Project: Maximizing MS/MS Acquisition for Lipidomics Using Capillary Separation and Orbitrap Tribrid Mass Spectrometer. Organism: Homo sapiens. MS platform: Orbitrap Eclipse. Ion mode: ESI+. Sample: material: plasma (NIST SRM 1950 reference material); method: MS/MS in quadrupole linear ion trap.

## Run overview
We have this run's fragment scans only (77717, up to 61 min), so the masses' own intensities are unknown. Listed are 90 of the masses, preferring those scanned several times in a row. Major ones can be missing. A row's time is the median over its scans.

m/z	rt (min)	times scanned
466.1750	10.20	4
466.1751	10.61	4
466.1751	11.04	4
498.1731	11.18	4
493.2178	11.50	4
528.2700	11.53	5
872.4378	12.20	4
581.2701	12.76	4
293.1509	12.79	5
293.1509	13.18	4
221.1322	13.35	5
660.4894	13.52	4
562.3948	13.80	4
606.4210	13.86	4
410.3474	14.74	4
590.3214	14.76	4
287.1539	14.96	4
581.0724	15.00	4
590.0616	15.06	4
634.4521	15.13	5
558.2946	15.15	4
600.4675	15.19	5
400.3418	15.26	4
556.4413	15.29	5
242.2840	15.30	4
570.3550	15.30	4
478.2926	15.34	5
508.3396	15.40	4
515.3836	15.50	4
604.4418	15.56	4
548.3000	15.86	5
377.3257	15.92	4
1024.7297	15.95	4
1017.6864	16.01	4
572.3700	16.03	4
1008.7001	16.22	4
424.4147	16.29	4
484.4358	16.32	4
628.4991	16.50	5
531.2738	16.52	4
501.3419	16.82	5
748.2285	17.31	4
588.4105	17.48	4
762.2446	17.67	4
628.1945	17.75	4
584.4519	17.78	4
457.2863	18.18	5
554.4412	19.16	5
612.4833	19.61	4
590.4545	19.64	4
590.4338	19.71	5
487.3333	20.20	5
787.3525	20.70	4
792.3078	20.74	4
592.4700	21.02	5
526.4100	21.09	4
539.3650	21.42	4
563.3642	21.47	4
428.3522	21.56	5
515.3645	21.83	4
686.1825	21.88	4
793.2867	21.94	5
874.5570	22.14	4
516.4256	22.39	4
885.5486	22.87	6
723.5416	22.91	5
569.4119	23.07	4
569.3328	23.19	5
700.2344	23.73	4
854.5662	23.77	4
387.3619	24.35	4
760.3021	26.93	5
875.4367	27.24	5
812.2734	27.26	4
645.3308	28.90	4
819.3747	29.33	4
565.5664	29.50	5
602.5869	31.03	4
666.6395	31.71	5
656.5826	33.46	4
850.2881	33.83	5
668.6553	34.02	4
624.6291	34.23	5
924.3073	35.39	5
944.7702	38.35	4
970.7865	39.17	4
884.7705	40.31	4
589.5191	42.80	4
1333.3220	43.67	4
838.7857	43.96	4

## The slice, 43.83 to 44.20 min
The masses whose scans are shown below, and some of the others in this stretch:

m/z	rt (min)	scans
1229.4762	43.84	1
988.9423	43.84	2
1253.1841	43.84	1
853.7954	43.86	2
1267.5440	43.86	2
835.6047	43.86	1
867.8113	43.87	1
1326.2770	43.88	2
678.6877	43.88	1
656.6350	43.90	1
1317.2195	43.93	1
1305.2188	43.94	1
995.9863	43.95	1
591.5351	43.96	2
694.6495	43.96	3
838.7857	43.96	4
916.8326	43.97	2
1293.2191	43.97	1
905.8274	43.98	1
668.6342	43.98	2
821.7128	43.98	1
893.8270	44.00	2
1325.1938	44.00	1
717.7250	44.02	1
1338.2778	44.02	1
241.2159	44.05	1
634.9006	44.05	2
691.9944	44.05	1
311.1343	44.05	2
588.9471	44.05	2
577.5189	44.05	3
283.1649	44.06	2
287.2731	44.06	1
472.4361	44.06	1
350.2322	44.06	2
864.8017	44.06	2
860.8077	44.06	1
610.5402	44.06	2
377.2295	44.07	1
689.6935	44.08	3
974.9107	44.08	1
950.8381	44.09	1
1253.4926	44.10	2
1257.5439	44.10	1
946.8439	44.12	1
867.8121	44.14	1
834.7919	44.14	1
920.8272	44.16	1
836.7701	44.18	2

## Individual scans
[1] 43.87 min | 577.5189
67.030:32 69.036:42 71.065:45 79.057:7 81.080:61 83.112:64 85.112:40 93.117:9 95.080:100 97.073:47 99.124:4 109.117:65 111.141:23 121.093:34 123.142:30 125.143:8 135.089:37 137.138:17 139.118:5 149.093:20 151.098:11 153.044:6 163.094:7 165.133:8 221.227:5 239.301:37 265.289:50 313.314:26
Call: The ion is C37H69O4+. A better scan would help confirm this.

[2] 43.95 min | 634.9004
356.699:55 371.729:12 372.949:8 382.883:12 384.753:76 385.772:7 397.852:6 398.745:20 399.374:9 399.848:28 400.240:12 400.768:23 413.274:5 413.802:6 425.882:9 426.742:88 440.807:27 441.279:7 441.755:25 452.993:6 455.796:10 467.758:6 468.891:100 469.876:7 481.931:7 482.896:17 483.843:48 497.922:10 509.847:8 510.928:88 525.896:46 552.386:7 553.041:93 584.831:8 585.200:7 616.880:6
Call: Likely inorganic or metal-containing ion. (p = 0.65)

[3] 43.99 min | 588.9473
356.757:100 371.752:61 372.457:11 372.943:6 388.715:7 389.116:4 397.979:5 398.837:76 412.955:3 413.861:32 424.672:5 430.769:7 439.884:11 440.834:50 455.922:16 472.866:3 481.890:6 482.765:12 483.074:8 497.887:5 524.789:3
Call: Likely inorganic or metal-containing ion. (p = 0.65)

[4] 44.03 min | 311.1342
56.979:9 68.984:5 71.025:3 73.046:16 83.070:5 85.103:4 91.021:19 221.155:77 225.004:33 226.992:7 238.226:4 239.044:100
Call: Likely siloxane background ion. A better scan would help confirm this. (p = 0.93)

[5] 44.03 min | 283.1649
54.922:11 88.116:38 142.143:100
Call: Best ion formula, uncertain: C14H23N2O4+. A better scan would help confirm this. Much of the strong signal is not assigned to this ion.

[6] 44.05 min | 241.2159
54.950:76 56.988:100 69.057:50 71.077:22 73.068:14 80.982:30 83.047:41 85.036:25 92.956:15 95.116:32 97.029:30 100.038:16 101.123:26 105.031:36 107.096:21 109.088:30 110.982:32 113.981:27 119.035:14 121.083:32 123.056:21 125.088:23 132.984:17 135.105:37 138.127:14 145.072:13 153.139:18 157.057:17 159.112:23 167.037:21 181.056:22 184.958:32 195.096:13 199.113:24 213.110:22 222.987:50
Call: No confident formula. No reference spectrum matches.

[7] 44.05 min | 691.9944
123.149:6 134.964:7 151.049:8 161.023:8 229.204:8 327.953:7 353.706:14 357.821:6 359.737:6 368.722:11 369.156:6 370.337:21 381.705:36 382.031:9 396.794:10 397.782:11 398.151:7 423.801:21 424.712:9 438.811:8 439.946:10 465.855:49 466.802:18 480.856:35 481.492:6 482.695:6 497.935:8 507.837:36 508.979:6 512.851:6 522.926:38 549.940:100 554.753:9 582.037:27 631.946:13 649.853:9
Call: Likely inorganic or metal-containing ion. (p = 0.65)

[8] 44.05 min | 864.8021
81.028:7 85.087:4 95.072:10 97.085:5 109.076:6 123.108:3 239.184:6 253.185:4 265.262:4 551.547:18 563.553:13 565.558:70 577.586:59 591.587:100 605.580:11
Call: Best ion formula, uncertain: C54H106NO6+. A better scan would help confirm this.

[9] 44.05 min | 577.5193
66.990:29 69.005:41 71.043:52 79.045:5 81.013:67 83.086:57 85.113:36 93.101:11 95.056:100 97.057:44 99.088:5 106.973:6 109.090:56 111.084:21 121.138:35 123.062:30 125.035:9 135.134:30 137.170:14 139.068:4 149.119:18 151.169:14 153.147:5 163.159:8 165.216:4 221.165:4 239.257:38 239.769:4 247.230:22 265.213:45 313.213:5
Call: Best ion formula, uncertain: C37H69O4+.

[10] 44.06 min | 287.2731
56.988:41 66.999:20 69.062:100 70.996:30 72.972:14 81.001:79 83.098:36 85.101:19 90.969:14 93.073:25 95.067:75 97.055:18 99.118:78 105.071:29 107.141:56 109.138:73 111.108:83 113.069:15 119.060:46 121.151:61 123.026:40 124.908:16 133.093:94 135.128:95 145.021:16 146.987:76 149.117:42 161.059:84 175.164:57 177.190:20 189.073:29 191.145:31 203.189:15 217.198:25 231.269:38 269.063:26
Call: No confident formula. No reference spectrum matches.

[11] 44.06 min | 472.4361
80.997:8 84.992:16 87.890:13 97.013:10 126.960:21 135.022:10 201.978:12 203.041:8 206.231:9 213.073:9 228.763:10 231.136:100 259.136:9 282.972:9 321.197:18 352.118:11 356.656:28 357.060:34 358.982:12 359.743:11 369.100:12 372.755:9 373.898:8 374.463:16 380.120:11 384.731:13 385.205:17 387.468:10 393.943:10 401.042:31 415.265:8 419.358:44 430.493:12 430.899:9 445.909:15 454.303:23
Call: Best ion formula, uncertain: C28H58NO4+. A better scan would help confirm this.

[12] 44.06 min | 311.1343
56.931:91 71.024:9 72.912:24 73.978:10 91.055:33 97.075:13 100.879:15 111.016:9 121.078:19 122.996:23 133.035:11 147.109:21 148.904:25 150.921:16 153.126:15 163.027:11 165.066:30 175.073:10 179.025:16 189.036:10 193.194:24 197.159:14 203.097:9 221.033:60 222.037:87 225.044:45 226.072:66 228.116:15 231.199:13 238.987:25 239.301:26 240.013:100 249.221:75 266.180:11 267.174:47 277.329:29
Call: Likely siloxane background ion. A better scan would help confirm this. (p = 0.93)

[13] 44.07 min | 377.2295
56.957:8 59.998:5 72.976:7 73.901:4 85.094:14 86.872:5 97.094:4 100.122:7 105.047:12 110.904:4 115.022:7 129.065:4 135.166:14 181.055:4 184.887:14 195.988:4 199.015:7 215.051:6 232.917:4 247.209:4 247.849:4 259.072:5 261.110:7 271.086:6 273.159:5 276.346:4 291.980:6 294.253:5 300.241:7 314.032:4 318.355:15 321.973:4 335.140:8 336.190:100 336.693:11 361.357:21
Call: Best ion formula, uncertain: C20H34NaO5+. (p = 0.66)

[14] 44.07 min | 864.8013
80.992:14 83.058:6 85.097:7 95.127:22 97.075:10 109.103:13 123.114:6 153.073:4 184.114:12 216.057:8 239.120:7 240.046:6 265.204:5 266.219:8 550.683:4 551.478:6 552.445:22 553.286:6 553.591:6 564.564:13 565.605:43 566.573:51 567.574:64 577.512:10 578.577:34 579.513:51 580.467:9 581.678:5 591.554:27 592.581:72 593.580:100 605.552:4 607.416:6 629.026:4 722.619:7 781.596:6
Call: Best ion formula, uncertain: C54H106NO6+.

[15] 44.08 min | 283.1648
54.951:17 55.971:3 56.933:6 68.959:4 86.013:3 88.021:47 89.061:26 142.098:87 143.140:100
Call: Best ion formula, uncertain: C14H23N2O4+. A better scan would help confirm this. Much of the strong signal is not assigned to this ion.

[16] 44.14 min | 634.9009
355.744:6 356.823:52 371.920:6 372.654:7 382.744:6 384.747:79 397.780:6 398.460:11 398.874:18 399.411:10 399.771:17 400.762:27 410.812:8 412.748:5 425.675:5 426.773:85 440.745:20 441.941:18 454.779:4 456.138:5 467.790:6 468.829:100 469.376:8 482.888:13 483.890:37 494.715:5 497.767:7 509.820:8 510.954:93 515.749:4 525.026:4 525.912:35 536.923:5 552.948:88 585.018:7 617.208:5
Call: Likely inorganic or metal-containing ion. (p = 0.65)

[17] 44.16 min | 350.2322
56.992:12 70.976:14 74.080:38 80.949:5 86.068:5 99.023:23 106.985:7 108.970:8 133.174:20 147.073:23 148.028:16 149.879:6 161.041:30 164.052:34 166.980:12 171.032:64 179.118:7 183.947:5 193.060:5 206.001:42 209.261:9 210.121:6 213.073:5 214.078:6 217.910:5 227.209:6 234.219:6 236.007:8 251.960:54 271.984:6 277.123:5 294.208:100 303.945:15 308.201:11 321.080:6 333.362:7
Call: Best ion formula, uncertain: C20H32NO4+. Much of the strong signal is not assigned to this ion.

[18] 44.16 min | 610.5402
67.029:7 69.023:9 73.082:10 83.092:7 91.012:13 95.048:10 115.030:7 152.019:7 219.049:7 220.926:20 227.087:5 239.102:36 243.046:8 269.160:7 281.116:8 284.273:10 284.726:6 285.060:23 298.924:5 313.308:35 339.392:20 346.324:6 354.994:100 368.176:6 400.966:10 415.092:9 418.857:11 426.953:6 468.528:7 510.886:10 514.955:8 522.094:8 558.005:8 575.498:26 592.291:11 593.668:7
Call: Best ion formula, uncertain: C37H72NO5+.

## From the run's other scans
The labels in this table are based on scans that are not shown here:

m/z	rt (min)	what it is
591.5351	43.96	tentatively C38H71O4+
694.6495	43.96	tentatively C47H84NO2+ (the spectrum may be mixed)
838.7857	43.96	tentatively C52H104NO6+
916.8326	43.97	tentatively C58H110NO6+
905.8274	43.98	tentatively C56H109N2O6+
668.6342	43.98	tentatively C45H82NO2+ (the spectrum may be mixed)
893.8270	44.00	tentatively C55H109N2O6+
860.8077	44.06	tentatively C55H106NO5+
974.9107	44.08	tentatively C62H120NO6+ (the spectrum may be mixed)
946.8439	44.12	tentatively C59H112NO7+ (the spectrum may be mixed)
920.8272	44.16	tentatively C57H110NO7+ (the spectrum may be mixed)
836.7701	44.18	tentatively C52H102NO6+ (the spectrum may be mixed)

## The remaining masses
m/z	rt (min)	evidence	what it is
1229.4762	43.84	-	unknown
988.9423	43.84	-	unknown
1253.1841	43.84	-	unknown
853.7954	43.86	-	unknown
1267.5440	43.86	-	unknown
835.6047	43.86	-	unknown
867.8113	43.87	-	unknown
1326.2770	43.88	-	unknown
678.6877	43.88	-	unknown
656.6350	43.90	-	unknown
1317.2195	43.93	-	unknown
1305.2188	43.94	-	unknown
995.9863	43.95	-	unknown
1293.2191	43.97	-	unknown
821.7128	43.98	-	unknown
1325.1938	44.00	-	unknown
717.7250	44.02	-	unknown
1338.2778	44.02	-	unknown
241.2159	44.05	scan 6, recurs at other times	unknown (perhaps background, or a peak's tail)
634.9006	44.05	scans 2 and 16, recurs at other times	probably an inorganic or metal-containing ion (perhaps background, or a peak's tail)
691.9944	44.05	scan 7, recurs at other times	probably an inorganic or metal-containing ion (perhaps background, or a peak's tail)
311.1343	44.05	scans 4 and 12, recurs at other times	probably a siloxane background ion (perhaps background, or a peak's tail)
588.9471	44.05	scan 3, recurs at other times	probably an inorganic or metal-containing ion (perhaps background, or a peak's tail)
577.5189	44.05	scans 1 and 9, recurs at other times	probably C37H69O4+ (perhaps background, or a peak's tail)
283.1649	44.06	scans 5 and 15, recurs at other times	tentatively C14H23N2O4+ (the spectrum may be mixed) (perhaps background, or a peak's tail)
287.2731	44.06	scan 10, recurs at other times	unknown (perhaps background, or a peak's tail)
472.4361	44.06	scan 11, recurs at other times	tentatively C28H58NO4+ (perhaps background, or a peak's tail)
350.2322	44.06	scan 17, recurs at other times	tentatively C20H32NO4+ (the spectrum may be mixed) (perhaps background, or a peak's tail)
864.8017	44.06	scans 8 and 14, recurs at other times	tentatively C54H106NO6+ (perhaps background, or a peak's tail)
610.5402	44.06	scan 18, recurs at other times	tentatively C37H72NO5+ (perhaps background, or a peak's tail)
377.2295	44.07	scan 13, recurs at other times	tentatively C20H34NaO5+ (perhaps background, or a peak's tail)
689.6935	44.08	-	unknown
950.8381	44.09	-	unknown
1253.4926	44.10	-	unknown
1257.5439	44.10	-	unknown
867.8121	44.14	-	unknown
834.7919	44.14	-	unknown